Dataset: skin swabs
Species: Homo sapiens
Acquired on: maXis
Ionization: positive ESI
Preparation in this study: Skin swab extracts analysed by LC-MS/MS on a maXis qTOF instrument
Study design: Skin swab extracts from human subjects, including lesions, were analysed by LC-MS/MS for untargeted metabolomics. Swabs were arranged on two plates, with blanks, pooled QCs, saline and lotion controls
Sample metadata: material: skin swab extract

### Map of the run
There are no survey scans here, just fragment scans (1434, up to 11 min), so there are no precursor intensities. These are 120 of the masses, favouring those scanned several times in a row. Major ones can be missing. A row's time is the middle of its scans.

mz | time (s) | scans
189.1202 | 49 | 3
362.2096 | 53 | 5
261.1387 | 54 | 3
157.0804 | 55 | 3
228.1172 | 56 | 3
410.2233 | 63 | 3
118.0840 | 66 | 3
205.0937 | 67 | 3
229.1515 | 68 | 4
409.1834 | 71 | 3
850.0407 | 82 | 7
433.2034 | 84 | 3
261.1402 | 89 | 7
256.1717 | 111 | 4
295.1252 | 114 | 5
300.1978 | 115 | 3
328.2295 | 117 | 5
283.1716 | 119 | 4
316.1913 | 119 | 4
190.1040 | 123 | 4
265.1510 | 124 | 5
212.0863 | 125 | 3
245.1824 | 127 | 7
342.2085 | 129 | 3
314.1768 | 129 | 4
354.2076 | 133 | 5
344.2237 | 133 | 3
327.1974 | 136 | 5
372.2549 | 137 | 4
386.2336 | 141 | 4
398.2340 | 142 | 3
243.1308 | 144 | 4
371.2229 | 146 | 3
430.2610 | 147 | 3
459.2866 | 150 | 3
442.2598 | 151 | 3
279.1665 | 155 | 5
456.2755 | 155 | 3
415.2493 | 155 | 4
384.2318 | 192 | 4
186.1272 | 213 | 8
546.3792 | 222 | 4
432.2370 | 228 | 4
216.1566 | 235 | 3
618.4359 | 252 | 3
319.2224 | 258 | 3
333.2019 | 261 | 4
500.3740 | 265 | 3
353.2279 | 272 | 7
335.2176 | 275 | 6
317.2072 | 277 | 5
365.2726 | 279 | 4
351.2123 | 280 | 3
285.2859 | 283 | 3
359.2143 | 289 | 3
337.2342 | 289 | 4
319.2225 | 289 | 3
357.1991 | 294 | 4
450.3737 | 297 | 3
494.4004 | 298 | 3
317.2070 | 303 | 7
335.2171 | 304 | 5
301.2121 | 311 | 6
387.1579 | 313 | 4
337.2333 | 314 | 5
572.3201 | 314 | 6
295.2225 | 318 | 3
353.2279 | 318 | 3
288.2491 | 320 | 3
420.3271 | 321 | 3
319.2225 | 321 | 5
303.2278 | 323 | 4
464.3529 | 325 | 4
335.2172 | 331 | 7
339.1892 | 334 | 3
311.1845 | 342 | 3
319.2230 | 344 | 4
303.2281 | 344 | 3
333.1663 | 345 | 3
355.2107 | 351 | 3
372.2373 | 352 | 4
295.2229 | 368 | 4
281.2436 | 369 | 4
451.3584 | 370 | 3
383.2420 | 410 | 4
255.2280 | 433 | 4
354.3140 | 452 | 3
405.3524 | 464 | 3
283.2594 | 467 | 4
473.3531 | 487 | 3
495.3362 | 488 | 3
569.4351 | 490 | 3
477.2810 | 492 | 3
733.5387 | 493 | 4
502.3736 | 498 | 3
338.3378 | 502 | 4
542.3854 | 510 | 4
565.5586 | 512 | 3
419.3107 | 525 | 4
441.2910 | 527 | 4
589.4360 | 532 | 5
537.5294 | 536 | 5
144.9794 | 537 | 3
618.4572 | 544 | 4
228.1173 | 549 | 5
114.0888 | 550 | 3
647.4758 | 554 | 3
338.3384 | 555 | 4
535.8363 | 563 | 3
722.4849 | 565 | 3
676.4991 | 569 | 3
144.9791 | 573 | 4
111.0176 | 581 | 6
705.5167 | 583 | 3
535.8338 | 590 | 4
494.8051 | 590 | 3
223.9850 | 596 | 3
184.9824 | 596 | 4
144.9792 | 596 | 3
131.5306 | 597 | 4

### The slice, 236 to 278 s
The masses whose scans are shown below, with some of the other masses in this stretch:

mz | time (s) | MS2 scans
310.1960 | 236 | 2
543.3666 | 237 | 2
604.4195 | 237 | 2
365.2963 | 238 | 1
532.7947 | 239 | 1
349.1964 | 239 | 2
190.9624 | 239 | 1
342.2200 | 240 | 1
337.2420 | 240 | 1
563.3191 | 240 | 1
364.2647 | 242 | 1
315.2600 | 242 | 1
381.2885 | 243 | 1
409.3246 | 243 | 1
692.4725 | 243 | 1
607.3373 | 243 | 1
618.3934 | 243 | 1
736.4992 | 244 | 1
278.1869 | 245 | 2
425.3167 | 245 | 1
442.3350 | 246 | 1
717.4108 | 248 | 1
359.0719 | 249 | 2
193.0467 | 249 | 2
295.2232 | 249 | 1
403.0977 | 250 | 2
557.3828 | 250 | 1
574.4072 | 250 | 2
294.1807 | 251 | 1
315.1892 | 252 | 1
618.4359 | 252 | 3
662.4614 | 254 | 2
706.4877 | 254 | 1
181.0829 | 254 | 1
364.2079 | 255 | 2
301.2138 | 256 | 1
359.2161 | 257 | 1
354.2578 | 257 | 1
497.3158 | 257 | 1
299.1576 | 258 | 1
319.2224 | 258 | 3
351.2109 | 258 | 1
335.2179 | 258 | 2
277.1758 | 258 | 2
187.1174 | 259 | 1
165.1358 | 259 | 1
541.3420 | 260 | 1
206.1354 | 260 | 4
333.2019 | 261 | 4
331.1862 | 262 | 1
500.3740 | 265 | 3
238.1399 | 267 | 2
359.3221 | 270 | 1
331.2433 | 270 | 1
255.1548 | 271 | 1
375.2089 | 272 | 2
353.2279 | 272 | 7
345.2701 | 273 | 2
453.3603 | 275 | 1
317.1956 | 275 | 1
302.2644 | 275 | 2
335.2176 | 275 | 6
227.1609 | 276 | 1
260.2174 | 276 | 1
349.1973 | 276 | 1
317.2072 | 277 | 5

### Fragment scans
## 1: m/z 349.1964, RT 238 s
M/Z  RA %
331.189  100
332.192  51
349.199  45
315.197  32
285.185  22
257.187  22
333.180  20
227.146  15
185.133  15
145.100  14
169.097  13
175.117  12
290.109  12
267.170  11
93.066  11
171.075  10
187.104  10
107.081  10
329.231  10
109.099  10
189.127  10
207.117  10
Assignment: Ion formula C20H29O5+; adduct and structure open. This scan alone may not settle the call.

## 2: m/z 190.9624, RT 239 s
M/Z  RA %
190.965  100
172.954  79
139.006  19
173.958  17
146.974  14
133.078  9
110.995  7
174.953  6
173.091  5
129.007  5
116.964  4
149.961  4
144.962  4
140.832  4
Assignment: Likely inorganic or metal-containing ion. Confidence 0.80.

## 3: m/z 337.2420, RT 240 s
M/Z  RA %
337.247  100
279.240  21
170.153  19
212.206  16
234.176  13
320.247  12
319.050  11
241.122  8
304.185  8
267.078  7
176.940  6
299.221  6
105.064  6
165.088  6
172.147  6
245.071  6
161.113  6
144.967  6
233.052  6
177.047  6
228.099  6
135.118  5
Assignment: Best ion formula, uncertain: C17H34N2NaO3+. Another ion of the same compound would help confirm this.

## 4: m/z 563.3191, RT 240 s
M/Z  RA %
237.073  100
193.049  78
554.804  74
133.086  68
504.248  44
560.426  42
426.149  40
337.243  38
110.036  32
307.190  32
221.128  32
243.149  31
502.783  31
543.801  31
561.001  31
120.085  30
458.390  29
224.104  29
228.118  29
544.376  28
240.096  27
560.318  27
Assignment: Neutral losses: C3H9N to 504.248. No formula scored well. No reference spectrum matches.

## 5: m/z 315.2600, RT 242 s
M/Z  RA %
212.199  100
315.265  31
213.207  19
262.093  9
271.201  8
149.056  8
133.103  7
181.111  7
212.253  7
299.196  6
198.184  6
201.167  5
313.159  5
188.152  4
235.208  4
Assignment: Best ion formula, uncertain: C17H35N2O3+. This scan alone may not settle the call. Confidence 0.79.
Structure candidates for C17H34N2O3 [M+H]+, most likely first:
  0.38 2-[3-(decanoylamino)propyl-dimethylazaniumyl]acetate, CCCCCCCCCC(=O)NCCC[N+](C)(C)CC(=O)[O-]
  0.62 other

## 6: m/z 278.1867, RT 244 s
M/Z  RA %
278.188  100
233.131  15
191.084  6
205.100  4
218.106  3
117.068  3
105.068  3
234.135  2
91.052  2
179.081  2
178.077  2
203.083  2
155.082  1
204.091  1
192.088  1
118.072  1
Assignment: Neutral losses: C2H7N to 233.131. Best ion formula, uncertain: C20H24N+. This scan alone may not settle the call. Confidence 0.87.

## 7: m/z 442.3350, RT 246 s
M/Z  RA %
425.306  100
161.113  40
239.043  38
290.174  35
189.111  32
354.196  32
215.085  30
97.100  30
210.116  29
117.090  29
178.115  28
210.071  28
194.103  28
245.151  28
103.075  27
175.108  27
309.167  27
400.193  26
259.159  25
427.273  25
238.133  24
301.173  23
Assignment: Neutral losses: NH3 to 425.306. Low-mass fragments fit 97.100 C7H13+. No formula scored well. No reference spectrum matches.

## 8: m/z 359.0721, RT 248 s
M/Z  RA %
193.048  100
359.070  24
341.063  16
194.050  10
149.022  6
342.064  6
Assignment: Neutral losses: H2O to 341.063. Peaks explained: 341.063 C18H13O7+, 193.048 C10H9O4+, 149.022 C8H5O3+. Ion C18H15O8+, likely [M+H]+ of C18H14O8; structure open. Confidence 0.78.
Structure candidates for C18H14O8 [M+H]+, most likely first:
  0.15 O=C(OCCOC(=O)c1ccc2c(c1)OCO2)c1ccc2c(c1)OCO2
  0.13 O=C(O)c1ccccc1C(=O)OCCOC(=O)c1ccccc1C(=O)O
  0.11 4-[2-(4-carboxybenzoyl)oxyethoxycarbonyl]benzoic acid, O=C(O)c1ccc(C(=O)OCCOC(=O)c2ccc(C(=O)O)cc2)cc1
  0.05 3-[2-(3-carboxybenzoyl)oxyethoxycarbonyl]benzoic acid, O=C(O)c1cccc(C(=O)OCCOC(=O)c2cccc(C(=O)O)c2)c1
  0.56 other

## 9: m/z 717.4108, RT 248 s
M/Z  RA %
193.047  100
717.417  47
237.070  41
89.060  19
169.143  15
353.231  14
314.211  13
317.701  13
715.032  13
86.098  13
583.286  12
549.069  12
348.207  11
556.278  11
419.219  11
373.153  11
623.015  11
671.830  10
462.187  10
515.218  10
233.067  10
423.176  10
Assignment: Low-mass fragments fit 89.060 C4H9O2+, 86.098 C5H12N+. Possible markers: 89.060 (polyethylene glycol unit). No formula scored well. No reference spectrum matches.

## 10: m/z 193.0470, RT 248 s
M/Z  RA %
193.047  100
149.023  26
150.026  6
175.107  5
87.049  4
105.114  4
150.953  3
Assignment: Ion formula C10H9O4+; adduct and structure open. This scan alone may not settle the call. Confidence 0.93.

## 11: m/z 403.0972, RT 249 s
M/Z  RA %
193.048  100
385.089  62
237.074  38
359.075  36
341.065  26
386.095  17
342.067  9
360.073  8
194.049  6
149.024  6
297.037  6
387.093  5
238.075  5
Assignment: Neutral losses: H2O to 385.089. Fragments: 385.089 C20H17O8+, 237.074 C12H13O5+, 193.048 C10H9O4+. [M+H]+ of C20H18O9; best candidate, uncertain: O=C(O)c1ccc(C(=O)OCCOC(=O)c2ccc(C(=O)OCCO)cc2)cc1. Confidence 0.56. Likely class: Benzene and substituted derivatives.
Structure candidates for C20H18O9 [M+H]+, most likely first:
  0.56 O=C(O)c1ccc(C(=O)OCCOC(=O)c2ccc(C(=O)OCCO)cc2)cc1
  0.03 O=C(O)c1ccc(C(=O)OCCOCCOC(=O)c2ccc(C(=O)O)cc2)cc1
  0.41 other

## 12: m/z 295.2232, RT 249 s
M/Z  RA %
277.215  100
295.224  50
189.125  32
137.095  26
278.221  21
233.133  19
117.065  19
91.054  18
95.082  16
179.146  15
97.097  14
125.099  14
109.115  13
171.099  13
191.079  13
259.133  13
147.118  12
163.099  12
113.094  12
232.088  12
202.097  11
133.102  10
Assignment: Neutral losses: H2O to 277.215. Ion formula C18H31O3+; adduct and structure open. This scan alone may not settle the call.

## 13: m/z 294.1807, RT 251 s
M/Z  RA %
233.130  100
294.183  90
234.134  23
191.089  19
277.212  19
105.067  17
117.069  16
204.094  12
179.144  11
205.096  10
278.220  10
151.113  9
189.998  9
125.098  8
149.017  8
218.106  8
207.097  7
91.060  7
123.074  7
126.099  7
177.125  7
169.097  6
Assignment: Tentative formulas, best first: C15H24N3O3+ 0.72. The first would be C15H23N3O3 as [M+H]+. Under C15H24N3O3+: fragments: 233.130 C13H17N2O2+, 117.069 C9H9+, 105.067 C3H9N2O2+. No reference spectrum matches.

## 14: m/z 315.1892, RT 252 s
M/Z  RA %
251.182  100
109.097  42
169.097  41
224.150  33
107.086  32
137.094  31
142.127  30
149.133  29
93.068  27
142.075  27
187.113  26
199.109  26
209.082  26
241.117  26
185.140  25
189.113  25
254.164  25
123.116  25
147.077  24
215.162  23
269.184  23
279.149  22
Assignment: Neutral losses: CH2O2 to 269.184. Low-mass fragments fit 149.133 C11H17+. No formula scored well. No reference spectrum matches.

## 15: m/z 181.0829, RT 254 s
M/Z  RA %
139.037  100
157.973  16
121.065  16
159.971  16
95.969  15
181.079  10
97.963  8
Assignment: Neutral losses: C3H6 to 139.037. Assigned ions: 139.037 C5H8NaO3+, 121.065 C8H9O+. Ion C8H14NaO3+, likely [M+Na]+ of C8H14O3; structure open. Confidence 0.70.
Structure candidates for C8H14O3 [M+Na]+, most likely first:
  0.41 Propyl levulinate, CCCOC(=O)CCC(C)=O
  0.59 other

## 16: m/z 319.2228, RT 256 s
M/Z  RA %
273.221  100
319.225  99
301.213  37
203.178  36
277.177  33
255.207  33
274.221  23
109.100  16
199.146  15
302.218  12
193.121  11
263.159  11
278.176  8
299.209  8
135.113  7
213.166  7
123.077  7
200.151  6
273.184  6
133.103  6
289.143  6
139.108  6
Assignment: Neutral losses: H2O to 301.213, C3H6 to 277.177, C4H8 to 263.159, CH2O2 + H2O to 255.207. Ion C20H31O3+, likely [M+H]+ of C20H30O3; structure open. This scan alone may not settle the call. Confidence 0.82.
Structure candidates for C20H30O3 [M+H]+, most likely first:
  0.21 Isosteviol, CC12CCC3C(CCC4C(C)(C(=O)O)CCCC34C)(CC1=O)C2
  0.79 other

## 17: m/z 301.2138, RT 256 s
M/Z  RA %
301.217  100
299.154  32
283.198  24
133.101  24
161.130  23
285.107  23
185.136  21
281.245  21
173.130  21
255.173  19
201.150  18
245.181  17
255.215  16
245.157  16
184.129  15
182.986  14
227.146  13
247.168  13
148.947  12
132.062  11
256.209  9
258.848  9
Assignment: Neutral losses: C2H6O to 255.173. Best ion formula, uncertain: C20H29O2+. This scan alone may not settle the call. Much of the strong signal is not assigned to this ion.

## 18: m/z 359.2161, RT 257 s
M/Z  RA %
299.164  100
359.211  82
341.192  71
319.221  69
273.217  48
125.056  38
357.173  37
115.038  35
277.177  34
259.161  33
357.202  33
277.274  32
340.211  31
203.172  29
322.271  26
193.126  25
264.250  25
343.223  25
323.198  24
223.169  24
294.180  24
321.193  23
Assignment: Neutral losses: C3H2O3 to 273.217. No formula scored well. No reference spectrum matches.

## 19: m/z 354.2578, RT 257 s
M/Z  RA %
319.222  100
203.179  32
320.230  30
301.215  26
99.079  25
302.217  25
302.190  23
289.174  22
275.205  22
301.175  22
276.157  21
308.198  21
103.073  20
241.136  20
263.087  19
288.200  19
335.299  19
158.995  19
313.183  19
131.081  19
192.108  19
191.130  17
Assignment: Neutral losses: H2O + NH3 to 319.222. No formula scored well. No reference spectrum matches.

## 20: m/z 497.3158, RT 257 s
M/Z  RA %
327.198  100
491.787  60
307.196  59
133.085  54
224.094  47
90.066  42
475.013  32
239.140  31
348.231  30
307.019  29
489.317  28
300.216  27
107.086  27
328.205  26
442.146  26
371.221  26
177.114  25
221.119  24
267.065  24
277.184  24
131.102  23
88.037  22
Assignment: Low-mass fragments fit 107.086 C8H11+, 88.037 C3H6NO2+. No formula scored well. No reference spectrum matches.

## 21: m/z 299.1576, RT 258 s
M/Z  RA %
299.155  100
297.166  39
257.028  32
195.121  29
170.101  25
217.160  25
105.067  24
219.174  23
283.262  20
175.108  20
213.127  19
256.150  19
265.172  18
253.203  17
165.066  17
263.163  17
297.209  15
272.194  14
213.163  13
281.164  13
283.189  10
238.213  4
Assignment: Neutral losses: H2S to 265.172, HNCO to 256.150. No formula scored well. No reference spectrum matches.

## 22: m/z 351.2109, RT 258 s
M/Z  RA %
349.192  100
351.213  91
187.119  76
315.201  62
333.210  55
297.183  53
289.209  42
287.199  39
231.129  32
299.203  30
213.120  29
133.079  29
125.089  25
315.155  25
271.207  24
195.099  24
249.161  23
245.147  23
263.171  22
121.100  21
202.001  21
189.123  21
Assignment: No formula scored well. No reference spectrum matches.

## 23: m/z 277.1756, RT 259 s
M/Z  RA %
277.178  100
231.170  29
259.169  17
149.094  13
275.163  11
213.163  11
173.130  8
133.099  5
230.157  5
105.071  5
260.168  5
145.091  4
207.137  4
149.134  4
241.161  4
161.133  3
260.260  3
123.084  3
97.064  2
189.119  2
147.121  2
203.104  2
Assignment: Neutral losses: CH2O2 to 231.170. Low-mass fragments fit 149.134 C11H17+. No formula scored well. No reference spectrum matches.

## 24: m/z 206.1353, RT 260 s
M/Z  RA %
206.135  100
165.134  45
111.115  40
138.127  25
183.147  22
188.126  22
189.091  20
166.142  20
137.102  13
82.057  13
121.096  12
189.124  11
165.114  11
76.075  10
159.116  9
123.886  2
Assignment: Neutral losses: H2O to 188.126. Low-mass fragments fit 76.075 C3H10NO+. No formula scored well. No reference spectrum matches.

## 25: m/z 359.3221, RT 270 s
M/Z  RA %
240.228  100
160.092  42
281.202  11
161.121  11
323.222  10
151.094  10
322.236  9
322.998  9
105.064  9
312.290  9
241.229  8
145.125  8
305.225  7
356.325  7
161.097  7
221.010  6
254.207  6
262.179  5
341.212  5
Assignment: Best ion formula, uncertain: C20H43N2O3+. This scan alone may not settle the call. Much of the strong signal is not assigned to this ion.

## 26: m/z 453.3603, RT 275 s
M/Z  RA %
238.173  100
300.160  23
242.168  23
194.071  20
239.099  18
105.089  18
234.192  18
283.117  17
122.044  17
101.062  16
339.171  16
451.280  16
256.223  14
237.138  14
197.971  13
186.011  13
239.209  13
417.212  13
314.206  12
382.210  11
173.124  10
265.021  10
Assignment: Best ion formula, uncertain: C24H50N2NaO4+. Another ion of the same compound would help confirm this.

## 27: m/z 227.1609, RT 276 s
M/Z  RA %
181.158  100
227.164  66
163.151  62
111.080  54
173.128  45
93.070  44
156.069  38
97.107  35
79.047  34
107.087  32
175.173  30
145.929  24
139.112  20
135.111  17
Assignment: Neutral losses: 3 H2O to 173.128. Low-mass fragments fit 107.087 C8H11+. No formula scored well. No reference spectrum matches.

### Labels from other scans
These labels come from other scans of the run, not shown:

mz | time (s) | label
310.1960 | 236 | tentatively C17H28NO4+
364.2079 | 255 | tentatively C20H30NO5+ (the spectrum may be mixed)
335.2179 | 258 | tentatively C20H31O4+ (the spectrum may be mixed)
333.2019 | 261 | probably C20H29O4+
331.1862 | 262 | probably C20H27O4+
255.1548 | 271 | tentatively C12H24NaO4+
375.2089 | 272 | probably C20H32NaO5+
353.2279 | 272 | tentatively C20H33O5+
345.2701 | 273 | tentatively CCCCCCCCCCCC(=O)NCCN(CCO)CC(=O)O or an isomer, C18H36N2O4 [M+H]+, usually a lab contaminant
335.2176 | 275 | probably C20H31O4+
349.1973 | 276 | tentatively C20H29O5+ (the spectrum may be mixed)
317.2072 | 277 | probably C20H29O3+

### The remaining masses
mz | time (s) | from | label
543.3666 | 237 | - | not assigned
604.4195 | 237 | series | probably an ethoxylated polymer, in a series 44.026 Da apart in neutral mass
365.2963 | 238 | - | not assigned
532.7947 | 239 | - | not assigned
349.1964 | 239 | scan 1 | probably C20H29O5+
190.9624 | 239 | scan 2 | probably an inorganic or metal-containing ion
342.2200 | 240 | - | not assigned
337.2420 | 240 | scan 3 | tentatively C17H34N2NaO3+
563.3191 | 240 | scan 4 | not assigned
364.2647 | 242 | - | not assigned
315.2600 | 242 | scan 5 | tentatively C17H35N2O3+
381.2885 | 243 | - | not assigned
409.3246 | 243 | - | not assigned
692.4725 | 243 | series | probably an ethoxylated polymer, in a series 44.026 Da apart in neutral mass
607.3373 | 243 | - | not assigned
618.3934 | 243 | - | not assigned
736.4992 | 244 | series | probably an ethoxylated polymer, in a series 44.026 Da apart in neutral mass
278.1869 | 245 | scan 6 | tentatively C20H24N+
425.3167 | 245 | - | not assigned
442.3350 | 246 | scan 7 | not assigned
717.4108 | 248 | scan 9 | not assigned
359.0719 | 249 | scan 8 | probably C18H14O8 [M+H]+
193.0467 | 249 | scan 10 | probably C10H9O4+
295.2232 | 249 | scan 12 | probably C18H31O3+
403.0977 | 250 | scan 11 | tentatively O=C(O)c1ccc(C(=O)OCCOC(=O)c2ccc(C(=O)OCCO)cc2)cc1, C20H18O9 [M+H]+, usually a lab contaminant
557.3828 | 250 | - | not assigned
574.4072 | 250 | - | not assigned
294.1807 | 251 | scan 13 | not assigned
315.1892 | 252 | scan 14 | not assigned
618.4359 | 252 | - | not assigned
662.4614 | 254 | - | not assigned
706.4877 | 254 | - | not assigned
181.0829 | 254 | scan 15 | probably C8H14O3 [M+Na]+
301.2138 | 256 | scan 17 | tentatively C20H29O2+ (the spectrum may be mixed)
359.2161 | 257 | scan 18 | not assigned
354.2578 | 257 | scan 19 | not assigned
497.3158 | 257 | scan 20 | not assigned
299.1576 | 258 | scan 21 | not assigned
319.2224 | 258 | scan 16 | probably C20H30O3 [M+H]+
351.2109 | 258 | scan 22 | not assigned
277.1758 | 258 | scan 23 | not assigned
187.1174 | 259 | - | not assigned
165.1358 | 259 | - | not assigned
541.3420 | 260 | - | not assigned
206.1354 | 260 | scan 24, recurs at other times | not assigned (perhaps background, or a peak's tail)
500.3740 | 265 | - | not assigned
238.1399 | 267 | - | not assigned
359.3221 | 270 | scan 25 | tentatively C20H43N2O3+ (the spectrum may be mixed)
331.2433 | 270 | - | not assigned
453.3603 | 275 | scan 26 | tentatively C24H50N2NaO4+
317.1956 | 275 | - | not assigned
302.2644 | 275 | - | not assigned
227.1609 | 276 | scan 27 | not assigned
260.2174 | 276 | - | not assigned